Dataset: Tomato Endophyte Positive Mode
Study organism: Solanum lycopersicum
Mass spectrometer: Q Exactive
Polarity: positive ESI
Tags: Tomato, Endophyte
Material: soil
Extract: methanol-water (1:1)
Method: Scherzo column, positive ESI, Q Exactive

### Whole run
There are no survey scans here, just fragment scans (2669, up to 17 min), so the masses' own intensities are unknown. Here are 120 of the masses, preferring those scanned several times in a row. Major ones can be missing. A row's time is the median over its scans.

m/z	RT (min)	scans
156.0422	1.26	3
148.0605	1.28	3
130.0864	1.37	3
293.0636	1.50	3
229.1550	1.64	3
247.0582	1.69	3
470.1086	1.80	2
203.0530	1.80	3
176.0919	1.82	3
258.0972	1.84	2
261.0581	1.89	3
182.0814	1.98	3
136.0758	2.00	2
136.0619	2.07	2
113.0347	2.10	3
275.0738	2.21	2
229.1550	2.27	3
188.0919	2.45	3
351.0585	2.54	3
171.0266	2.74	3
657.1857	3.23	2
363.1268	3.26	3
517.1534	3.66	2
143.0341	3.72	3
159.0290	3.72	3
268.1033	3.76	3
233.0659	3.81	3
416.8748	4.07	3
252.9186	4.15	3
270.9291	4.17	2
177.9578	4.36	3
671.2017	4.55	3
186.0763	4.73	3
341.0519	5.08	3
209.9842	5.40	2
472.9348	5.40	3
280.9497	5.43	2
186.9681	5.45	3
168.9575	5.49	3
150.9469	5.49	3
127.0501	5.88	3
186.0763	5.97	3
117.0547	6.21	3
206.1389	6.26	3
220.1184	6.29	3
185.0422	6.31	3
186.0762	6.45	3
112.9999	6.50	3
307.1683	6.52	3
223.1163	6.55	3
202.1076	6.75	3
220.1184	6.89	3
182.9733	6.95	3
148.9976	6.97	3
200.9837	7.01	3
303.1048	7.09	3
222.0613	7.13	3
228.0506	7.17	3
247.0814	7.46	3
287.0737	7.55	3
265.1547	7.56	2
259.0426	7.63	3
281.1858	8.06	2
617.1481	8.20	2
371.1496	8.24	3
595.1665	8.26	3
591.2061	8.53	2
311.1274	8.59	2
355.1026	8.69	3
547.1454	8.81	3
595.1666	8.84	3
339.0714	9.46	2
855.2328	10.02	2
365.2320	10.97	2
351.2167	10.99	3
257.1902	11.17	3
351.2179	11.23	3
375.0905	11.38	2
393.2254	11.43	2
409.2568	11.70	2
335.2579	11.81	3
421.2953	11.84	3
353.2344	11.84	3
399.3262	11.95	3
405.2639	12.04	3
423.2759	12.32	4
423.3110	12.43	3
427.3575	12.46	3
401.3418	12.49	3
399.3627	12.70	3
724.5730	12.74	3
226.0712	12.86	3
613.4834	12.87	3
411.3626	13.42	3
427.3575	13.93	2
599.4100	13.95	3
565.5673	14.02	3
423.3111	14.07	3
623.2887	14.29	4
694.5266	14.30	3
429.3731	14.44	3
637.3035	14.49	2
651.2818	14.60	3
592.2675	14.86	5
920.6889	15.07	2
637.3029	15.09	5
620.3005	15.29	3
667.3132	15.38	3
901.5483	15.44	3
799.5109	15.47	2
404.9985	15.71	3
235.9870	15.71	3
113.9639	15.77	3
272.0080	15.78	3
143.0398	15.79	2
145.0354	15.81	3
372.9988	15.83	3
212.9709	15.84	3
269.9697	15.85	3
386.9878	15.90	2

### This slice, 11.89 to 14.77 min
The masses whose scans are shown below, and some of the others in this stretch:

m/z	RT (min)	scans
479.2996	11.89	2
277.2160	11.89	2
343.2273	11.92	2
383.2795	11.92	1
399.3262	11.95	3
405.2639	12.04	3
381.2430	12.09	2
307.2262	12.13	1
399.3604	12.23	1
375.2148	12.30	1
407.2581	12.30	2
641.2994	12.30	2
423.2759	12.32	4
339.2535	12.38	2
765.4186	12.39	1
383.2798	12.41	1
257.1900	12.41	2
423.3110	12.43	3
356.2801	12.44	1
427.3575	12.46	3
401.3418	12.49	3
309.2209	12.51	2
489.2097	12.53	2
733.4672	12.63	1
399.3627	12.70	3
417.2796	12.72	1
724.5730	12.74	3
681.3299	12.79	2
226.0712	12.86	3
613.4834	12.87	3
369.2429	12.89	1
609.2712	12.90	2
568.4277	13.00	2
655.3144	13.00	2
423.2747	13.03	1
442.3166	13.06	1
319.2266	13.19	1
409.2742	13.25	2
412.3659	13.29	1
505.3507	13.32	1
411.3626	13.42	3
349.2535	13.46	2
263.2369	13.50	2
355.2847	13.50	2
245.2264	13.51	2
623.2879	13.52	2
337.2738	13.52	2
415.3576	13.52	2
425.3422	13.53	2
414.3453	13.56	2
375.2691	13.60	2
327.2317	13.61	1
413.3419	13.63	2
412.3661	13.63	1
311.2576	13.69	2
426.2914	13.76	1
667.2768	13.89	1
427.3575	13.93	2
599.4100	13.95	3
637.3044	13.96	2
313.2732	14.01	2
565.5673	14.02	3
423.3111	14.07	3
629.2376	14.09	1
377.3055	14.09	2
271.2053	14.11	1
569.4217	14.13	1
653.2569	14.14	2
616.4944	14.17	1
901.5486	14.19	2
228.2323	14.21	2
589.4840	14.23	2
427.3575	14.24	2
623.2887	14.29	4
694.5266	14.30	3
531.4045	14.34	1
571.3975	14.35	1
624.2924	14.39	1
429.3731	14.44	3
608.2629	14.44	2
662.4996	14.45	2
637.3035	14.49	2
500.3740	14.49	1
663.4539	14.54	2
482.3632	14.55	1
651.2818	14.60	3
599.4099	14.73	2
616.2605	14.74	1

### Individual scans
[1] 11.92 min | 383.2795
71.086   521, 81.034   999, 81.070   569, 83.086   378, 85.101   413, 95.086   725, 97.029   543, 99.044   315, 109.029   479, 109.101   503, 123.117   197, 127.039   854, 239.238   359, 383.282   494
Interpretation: Ion formula probably C22H39O5+.
Annotated peaks: 71.086: C5H11+; 81.034: C5H5O+; 81.070: C6H9+; 83.086: C6H11+; 85.101: C6H13+; 95.086: C7H11+; 97.029: C5H5O2+; 99.044: C5H7O2+; 109.029: C6H5O2+; 109.101: C8H13+; 123.117: C9H15+; 127.039: C6H7O3+; 239.238: C16H31O+; 383.282: C22H39O5+ (precursor)

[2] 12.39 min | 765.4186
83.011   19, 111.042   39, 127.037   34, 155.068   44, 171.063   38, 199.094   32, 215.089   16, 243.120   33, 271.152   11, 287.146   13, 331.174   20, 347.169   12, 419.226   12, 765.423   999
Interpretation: Ion formula probably C42H62NaO11+.
Annotated peaks: 83.011: C2H4NaO2+; 111.042: C4H8NaO2+; 127.037: C4H8NaO3+; 155.068: C6H12NaO3+; 171.063: C6H12NaO4+; 199.094: C8H16NaO4+; 215.089: C8H16NaO5+; 243.120: C10H20NaO5+; 271.152: C12H24NaO5+; 287.146: C12H24NaO6+; 331.174: C14H28NaO7+; 419.226: C18H36NaO9+; 765.423: C42H62NaO11+ (precursor)
Possible structures for C42H62O11 [M+Na]+ (probability): CC(C)(c1ccccc1)c1cc(C(C)(C)c2ccccc2)c(OCCOCCOCCOCCOCCO)cc1OCCOCCOCCOCCO (0.14); none of these (0.86)

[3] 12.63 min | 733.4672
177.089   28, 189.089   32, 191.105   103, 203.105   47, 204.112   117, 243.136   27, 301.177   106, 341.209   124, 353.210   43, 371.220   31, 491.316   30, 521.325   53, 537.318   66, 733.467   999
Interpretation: No confident match or formula.

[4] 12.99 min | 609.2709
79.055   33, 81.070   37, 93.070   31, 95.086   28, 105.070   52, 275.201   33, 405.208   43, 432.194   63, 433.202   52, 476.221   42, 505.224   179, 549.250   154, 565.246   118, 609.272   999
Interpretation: Neutral losses: C2H4O2 to 549.250. Candidate ion formulas, none certain: C34H41O10+ 0.83; C35H37N4O6+ 0.10. If right, neutral C34H40O10, [M+H]+. Under C34H41O10+: peaks explained: 565.246 C32H37O9+, 549.250 C32H37O8+, 505.224 C30H33O7+, 433.202 C27H29O5+, 405.208 C26H29O4+, 275.201 C18H27O2+, 105.070 C8H9+, 95.086 C7H11+, 93.070 C7H9+, 81.070 C6H9+, 79.055 C6H7+.

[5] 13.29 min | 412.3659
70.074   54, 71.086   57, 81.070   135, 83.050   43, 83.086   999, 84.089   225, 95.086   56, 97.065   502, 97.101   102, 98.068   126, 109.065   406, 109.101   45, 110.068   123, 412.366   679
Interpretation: [M+H]+ of C29H46O; best candidate, uncertain: Stigmasta-4,22-dien-3-one, CCC(C=CC(C)C1CCC2C3CCC4=CC(=O)CCC4(C)C3CCC12C)C(C)C. Class: Steroids and steroid derivatives. What was isolated is the M+1 isotope of that ion.

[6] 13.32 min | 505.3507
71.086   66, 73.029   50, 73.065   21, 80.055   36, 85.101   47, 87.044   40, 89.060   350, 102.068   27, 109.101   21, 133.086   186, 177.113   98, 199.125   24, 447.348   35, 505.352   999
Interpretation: Low-mass fragments fit 133.086 C6H13O3+, 109.101 C8H13+, 89.060 C4H9O2+, 87.044 C4H7O2+, 85.101 C6H13+, 73.065 C4H9O+, 73.029 C3H5O2+, 71.086 C5H11+. Commonly read as 133.086 (polyethylene glycol unit), 89.060 (polyethylene glycol unit), though other structures fit. Candidate ion formulas, none certain: C30H49O6+ 0.26.

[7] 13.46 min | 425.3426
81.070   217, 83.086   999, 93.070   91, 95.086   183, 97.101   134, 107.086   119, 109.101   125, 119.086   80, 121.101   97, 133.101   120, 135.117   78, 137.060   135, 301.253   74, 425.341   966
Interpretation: Likely formula C29H44O2 ([M+H]+, ion C29H45O2+). Class: Steroids and steroid derivatives.
Annotated peaks: 81.070: C6H9+; 83.086: C6H11+; 93.070: C7H9+; 95.086: C7H11+; 97.101: C7H13+; 107.086: C8H11+; 109.101: C8H13+; 119.086: C9H11+; 121.101: C9H13+; 133.101: C10H13+; 135.117: C10H15+; 137.060: C8H9O2+; 301.253: C21H33O+; 425.341: C29H45O2+ (precursor)
Possible structures for C29H44O2 [M+H]+ (probability): stigmasta-4,22-diene-3,6-dione, CCC(C=CC(C)C1CCC2C3CC(=O)C4=CC(=O)CCC4(C)C3CCC12C)C(C)C (0.43); CCC(C=CC(C)C1CCC2C3CC=C4CC(=O)CCC4(C)C3C(=O)CC12C)C(C)C (0.06); none of these (0.51)

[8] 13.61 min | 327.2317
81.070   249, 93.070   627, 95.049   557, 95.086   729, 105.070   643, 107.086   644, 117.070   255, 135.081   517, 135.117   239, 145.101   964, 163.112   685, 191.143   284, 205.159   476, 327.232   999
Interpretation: Likely formula C22H30O2 ([M+H]+, ion C22H31O2+).
Annotated peaks: 81.070: C6H9+; 93.070: C7H9+; 95.049: C6H7O+; 95.086: C7H11+; 105.070: C8H9+; 107.086: C8H11+; 117.070: C9H9+; 135.081: C9H11O+; 135.117: C10H15+; 145.101: C11H13+; 163.112: C11H15O+; 191.143: C13H19O+; 205.159: C14H21O+; 327.232: C22H31O2+ (precursor)

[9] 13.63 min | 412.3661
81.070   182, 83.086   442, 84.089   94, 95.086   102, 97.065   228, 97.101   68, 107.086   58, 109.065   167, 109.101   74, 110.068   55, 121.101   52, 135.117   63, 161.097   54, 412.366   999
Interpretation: Likely formula C29H46O ([M+H]+, ion C29H47O+). Class: Steroids and steroid derivatives. What was isolated is the M+1 isotope of that ion.

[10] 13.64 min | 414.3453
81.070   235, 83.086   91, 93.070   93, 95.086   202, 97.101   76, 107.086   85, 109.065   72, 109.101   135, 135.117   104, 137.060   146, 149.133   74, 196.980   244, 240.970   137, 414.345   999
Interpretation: Ion formula probably C28H45O2+. What was isolated is the M+1 isotope of that ion.

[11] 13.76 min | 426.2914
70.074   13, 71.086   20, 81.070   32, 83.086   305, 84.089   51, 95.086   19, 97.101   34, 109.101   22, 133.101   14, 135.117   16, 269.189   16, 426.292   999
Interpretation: Low-mass fragments fit 135.117 C10H15+, 109.101 C8H13+, 97.101 C7H13+, 95.086 C7H11+, 83.086 C6H11+, 81.070 C6H9+, 71.086 C5H11+. Candidate ion formulas, none certain: C29H36N3+ 0.10.

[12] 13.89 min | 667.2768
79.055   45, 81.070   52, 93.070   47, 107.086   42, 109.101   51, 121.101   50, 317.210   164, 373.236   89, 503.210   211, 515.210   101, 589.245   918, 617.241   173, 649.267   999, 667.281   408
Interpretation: Likely formula C37H38N4O8 ([M+H]+, ion C37H39N4O8+). Class: Tetrapyrroles and derivatives.
Annotated peaks: 79.055: C6H7+; 81.070: C6H9+; 93.070: C7H9+; 107.086: C8H11+; 109.101: C8H13+; 121.101: C9H13+; 317.210: C18H27N3O2+•; 503.210: C31H27N4O3+; 589.245: C35H33N4O5+ loss of C2H6O3; 617.241: C36H33N4O6+; 649.267: C37H37N4O7+ loss of H2O; 667.281: C37H39N4O8+ (precursor)

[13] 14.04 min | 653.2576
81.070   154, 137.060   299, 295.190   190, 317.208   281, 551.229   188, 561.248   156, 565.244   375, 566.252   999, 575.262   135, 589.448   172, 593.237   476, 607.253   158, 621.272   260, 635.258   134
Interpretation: Ion formula probably C33H42NaO12+.
Annotated peaks: 81.070: C6H9+; 137.060: C8H9O2+; 295.190: C17H27O4+; 317.208: C18H30NaO3+; 551.229: C31H35O9+; 566.252: C32H38O9+•; 575.262: C32H40NaO8+ loss of CH2O4; 593.237: C31H38NaO10+ loss of C2H4O2; 607.253: C32H40NaO10+ loss of CH2O2

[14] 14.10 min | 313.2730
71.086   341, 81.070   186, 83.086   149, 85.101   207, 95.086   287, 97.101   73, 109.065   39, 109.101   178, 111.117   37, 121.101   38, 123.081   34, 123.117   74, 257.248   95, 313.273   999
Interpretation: Likely the lipid MG 16:0 (C19H38O4, [M+H-H2O]+).
Annotated peaks: 71.086: C5H11+; 81.070: C6H9+; 83.086: C6H11+; 85.101: C6H13+; 95.086: C7H11+; 97.101: C7H13+; 109.065: C7H9O+; 109.101: C8H13+; 111.117: C8H15+; 121.101: C9H13+; 123.081: C8H11O+; 123.117: C9H15+; 257.248: C16H33O2+ loss of C3H4O; 313.273: C19H37O3+ (precursor)

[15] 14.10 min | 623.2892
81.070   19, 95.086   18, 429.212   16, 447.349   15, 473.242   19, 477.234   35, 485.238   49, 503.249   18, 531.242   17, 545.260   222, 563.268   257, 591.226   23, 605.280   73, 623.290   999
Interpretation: Ion formula probably C36H39N4O6+. A better scan would help confirm this.

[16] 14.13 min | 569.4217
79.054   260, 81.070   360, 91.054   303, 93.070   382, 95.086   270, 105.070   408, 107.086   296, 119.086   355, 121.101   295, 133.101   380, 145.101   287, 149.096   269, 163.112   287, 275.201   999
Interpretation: Ion formula C36H57O5+; adduct and structure open.
Annotated peaks: 79.054: C6H7+; 81.070: C6H9+; 91.054: C7H7+; 93.070: C7H9+; 95.086: C7H11+; 105.070: C8H9+; 107.086: C8H11+; 119.086: C9H11+; 121.101: C9H13+; 133.101: C10H13+; 145.101: C11H13+; 149.096: C10H13O+; 163.112: C11H15O+; 275.201: C18H27O2+

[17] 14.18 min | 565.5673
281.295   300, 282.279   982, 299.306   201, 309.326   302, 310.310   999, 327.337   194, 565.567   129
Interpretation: Likely N-[2-(hexadecanoylamino)ethyl]octadecanamide, CCCCCCCCCCCCCCCCCC(=O)NCCNC(=O)CCCCCCCCCCCCCCC or a close isomer (C36H72N2O2, [M+H]+). Class: Fatty Acyls.
Annotated peaks: 281.295: C18H37N2+; 282.279: C18H36NO+; 299.306: C18H39N2O+; 309.326: C20H41N2+; 310.310: C20H40NO+; 327.337: C20H43N2O+; 565.567: C36H73N2O2+ (precursor)

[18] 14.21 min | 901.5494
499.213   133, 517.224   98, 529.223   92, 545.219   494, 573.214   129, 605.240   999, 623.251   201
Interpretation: Likely formula C55H72N4O7 ([M+H]+, ion C55H73N4O7+).
Annotated peaks: 545.219: C33H29N4O4+; 573.214: C34H29N4O5+; 605.240: C35H33N4O6+; 623.251: C35H35N4O7+

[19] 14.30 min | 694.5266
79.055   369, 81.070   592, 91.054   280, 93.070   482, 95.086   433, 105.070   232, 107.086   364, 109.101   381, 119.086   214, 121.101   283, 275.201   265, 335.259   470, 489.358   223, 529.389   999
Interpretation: Ion formula probably C40H72NO8+. A better scan would help confirm this.
Annotated peaks: 79.055: C6H7+; 81.070: C6H9+; 91.054: C7H7+; 93.070: C7H9+; 95.086: C7H11+; 105.070: C8H9+; 107.086: C8H11+; 109.101: C8H13+; 119.086: C9H11+; 121.101: C9H13+; 275.201: C18H27O2+; 335.259: C21H35O3+; 489.358: C30H49O5+

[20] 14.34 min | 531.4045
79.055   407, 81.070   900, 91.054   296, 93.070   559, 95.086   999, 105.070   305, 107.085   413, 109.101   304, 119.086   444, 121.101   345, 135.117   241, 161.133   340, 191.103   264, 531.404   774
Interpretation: Ion formula C33H55O5+; adduct and structure open.
Annotated peaks: 79.055: C6H7+; 81.070: C6H9+; 91.054: C7H7+; 93.070: C7H9+; 95.086: C7H11+; 105.070: C8H9+; 107.085: C8H11+; 109.101: C8H13+; 119.086: C9H11+; 121.101: C9H13+; 135.117: C10H15+; 161.133: C12H17+; 531.404: C33H55O5+ (precursor)

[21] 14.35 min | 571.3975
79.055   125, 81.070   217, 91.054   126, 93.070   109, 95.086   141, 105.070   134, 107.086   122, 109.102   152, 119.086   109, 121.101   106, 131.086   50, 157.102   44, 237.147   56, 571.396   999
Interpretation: Low-mass fragments fit 157.102 C12H13+, 131.086 C10H11+, 121.101 C9H13+, 119.086 C9H11+, 109.102 C8H13+, 107.086 C8H11+, 105.070 C8H9+, 95.086 C7H11+, 93.070 C7H9+, 91.054 C7H7+, 81.070 C6H9+, 79.055 C6H7+. Commonly read as 91.054 (benzyl or tropylium), though other structures fit. Candidate ion formulas, none certain: C33H56NaO6+ 0.17; C35H55O6+ 0.15.

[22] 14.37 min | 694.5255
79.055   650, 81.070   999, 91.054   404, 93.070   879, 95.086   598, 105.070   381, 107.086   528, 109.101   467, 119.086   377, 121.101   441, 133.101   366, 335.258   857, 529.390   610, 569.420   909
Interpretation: Ion formula C40H72NO8+; adduct and structure open. Class: Sphingolipids. A better scan would help confirm this.
Annotated peaks: 79.055: C6H7+; 81.070: C6H9+; 91.054: C7H7+; 93.070: C7H9+; 95.086: C7H11+; 105.070: C8H9+; 107.086: C8H11+; 109.101: C8H13+; 119.086: C9H11+; 121.101: C9H13+; 133.101: C10H13+; 335.258: C21H35O3+

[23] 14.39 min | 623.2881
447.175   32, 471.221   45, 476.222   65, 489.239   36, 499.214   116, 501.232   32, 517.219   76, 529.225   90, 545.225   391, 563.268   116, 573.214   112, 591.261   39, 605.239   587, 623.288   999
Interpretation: Ion formula C36H39N4O6+; adduct and structure open. A better scan would help confirm this.

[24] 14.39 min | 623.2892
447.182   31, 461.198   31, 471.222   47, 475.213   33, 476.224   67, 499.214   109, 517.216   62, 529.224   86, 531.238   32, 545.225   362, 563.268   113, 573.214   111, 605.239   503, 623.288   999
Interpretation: Ion formula probably C36H39N4O6+. A better scan would help confirm this.

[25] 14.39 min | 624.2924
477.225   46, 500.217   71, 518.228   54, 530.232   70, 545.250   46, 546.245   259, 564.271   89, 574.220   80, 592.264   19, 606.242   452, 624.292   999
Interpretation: Neutral losses: C2H4O2 to 564.271, C6H6 to 546.245.

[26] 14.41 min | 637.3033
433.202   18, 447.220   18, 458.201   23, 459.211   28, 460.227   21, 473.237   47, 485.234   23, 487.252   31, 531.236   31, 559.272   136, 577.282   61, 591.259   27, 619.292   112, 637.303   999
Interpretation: Neutral losses: H2O to 619.292, C2H4O2 to 577.282. Candidate ion formulas, none certain: C37H41N4O6+ 0.09.

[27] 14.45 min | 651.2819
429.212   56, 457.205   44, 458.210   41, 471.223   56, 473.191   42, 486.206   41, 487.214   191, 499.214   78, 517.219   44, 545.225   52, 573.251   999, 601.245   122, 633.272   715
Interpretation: Likely formula C37H38N4O7 ([M+H]+, ion C37H39N4O7+). Class: Tetrapyrroles and derivatives.
Annotated peaks: 429.212: C22H29N4O5+; 471.223: C24H31N4O6+; 573.251: C35H33N4O4+ loss of C2H6O3; 601.245: C36H33N4O5+; 633.272: C37H37N4O6+ loss of H2O

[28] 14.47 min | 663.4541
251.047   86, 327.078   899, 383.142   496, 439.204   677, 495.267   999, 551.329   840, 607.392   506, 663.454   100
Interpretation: Neutral losses: C4H8 to 607.392. Candidate ion formulas, none certain: C42H64O4P+ 0.62. If right, neutral C42H63O4P, [M+H]+. Under C42H64O4P+: assigned ions: 607.392 C38H56O4P+, 551.329 C34H48O4P+, 495.267 C30H40O4P+, 439.204 C26H32O4P+, 383.142 C22H24O4P+, 327.078 C18H16O4P+, 251.047 C12H12O4P+.

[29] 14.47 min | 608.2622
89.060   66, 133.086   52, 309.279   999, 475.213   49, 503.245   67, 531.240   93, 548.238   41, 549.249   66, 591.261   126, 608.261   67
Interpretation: Low-mass fragments fit 133.086 C6H13O3+, 89.060 C4H9O2+.

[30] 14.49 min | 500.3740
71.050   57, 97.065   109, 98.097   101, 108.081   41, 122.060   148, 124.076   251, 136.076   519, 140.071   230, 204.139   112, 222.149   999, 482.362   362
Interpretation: Ion formula C31H50NO4+; adduct and structure open.
Annotated peaks: 71.050: C4H7O+; 97.065: C6H9O+; 98.097: C6H12N+; 108.081: C7H10N+; 122.060: C7H8NO+; 124.076: C7H10NO+; 136.076: C8H10NO+; 140.071: C7H10NO2+; 204.139: C13H18NO+; 222.149: C13H20NO2+; 482.362: C31H48NO3+ loss of H2O

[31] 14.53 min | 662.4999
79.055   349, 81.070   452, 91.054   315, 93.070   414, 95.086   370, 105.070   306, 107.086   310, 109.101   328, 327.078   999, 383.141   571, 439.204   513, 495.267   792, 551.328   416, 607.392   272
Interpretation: Ion formula probably C39H68NO7+. A better scan would help confirm this.
Annotated peaks: 79.055: C6H7+; 81.070: C6H9+; 91.054: C7H7+; 93.070: C7H9+; 95.086: C7H11+; 105.070: C8H9+; 107.086: C8H11+; 109.101: C8H13+

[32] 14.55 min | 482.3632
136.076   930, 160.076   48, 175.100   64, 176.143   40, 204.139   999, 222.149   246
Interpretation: Ion formula probably C31H48NO3+. Another ion of the same compound would help confirm this.
Annotated peaks: 136.076: C8H10NO+; 160.076: C10H10NO+; 176.143: C12H18N+; 204.139: C13H18NO+; 222.149: C13H20NO2+

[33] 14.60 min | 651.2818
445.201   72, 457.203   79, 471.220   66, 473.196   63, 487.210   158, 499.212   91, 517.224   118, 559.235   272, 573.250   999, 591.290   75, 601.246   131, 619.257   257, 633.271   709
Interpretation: Likely formula C37H38N4O7 ([M+H]+, ion C37H39N4O7+). Class: Tetrapyrroles and derivatives. A better scan would help confirm this.
Annotated peaks: 445.201: C28H29O5+; 473.196: C29H29O6+; 559.235: C34H31N4O4+ loss of C3H8O3; 573.250: C35H33N4O4+ loss of C2H6O3; 601.246: C36H33N4O5+; 619.257: C36H35N4O6+ loss of CH4O; 633.271: C37H37N4O6+ loss of H2O

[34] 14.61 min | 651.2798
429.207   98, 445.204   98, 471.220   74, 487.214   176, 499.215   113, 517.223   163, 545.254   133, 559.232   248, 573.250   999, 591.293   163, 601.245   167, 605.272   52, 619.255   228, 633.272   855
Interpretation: Ion formula probably C37H39N4O7+. A better scan would help confirm this.
Annotated peaks: 445.204: C29H25N4O+; 573.250: C35H33N4O4+ loss of C2H6O3; 601.245: C36H33N4O5+; 619.255: C36H35N4O6+ loss of CH4O; 633.272: C37H37N4O6+ loss of H2O

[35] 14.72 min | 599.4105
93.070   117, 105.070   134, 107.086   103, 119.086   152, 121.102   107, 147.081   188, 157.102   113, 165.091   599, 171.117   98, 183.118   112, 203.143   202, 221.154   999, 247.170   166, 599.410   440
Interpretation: Ion formula probably C40H55O4+.
Annotated peaks: 93.070: C7H9+; 105.070: C8H9+; 107.086: C8H11+; 119.086: C9H11+; 121.102: C9H13+; 147.081: C10H11O+; 157.102: C12H13+; 165.091: C10H13O2+; 171.117: C13H15+; 183.118: C14H15+; 203.143: C14H19O+; 221.154: C14H21O2+; 247.170: C16H23O2+; 599.410: C40H55O4+ (precursor)

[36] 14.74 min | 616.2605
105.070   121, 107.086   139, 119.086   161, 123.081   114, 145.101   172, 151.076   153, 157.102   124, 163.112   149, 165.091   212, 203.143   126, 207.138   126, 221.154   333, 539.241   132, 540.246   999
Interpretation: Ion formula probably C28H42NO14+.
Annotated peaks: 105.070: C8H9+; 107.086: C8H11+; 119.086: C9H11+; 123.081: C8H11O+; 145.101: C11H13+; 151.076: C9H11O2+; 157.102: C12H13+; 163.112: C11H15O+; 165.091: C10H13O2+; 203.143: C14H19O+; 207.138: C13H19O2+; 221.154: C14H21O2+; 540.246: C26H38NO11+ loss of C2H4O3

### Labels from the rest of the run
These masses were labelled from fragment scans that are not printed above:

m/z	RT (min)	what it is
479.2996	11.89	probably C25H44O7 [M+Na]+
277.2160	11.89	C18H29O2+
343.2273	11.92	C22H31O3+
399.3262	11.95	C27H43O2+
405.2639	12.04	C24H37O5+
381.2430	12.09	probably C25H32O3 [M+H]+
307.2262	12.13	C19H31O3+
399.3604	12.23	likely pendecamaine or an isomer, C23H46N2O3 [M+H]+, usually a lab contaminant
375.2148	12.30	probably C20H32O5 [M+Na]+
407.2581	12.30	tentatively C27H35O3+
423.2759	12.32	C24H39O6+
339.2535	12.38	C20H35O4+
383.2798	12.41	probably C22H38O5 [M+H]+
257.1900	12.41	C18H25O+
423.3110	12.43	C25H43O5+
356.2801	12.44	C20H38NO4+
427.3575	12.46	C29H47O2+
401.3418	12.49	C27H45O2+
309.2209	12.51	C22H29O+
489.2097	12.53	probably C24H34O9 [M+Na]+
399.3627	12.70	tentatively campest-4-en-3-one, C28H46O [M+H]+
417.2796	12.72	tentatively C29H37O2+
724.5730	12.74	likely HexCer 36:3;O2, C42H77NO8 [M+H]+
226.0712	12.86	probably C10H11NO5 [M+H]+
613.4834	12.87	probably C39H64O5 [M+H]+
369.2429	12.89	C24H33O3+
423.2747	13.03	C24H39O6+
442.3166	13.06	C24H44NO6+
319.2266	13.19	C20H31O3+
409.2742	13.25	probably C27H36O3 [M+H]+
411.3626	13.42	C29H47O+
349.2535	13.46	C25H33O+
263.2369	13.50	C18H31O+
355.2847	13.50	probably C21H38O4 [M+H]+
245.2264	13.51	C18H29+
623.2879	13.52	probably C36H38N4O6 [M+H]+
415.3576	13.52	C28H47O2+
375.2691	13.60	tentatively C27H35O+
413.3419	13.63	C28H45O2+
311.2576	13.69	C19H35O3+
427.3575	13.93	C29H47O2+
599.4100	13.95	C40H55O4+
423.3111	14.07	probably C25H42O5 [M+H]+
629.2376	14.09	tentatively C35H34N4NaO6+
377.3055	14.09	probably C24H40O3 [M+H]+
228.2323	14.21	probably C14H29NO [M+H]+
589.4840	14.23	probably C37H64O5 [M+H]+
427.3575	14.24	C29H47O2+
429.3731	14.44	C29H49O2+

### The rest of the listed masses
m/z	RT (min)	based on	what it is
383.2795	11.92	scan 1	tentatively C22H39O5+
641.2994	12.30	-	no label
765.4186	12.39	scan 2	tentatively C42H62NaO11+
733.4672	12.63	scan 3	no label
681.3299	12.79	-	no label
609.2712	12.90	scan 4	no label
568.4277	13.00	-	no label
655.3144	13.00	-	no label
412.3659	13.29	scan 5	perhaps an isotope peak of C29H47O+
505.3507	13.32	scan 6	no label
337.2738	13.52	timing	probably [M+H-H2O]+ of the molecule that gives 355.2847 (C21H38O4)
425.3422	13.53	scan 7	probably C29H44O2 [M+H]+
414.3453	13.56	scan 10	perhaps an isotope peak of C28H45O2+
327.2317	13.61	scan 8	probably C22H30O2 [M+H]+
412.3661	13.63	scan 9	perhaps an isotope peak of C29H47O+
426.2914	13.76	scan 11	no label
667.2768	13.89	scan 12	probably C37H38N4O8 [M+H]+
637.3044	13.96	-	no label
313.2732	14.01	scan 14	likely MG 16:0, C19H38O4 [M+H-H2O]+
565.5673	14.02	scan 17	likely N-[2-(hexadecanoylamino)ethyl]octadecanamide or an isomer, C36H72N2O2 [M+H]+, usually a lab contaminant
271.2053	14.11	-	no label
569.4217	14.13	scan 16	C36H57O5+
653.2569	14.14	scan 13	tentatively C33H42NaO12+
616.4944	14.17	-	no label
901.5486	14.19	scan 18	probably C55H72N4O7 [M+H]+
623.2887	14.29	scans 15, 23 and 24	tentatively C36H39N4O6+
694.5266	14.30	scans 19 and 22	tentatively C40H72NO8+
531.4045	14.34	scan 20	C33H55O5+
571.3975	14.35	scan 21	no label
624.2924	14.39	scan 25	no label
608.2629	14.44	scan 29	no label
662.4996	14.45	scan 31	tentatively C39H68NO7+
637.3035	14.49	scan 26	no label
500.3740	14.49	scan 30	C31H50NO4+
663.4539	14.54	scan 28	no label
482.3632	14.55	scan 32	tentatively C31H48NO3+
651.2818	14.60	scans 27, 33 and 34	probably C37H38N4O7 [M+H]+
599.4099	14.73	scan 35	tentatively C40H55O4+
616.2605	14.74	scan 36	tentatively C28H42NO14+

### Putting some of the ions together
- At 13.50 min, 2 masses probably come from one molecule, C21H38O4: 355.2847 [M+H]+ and 337.2738 [M+H-H2O]+.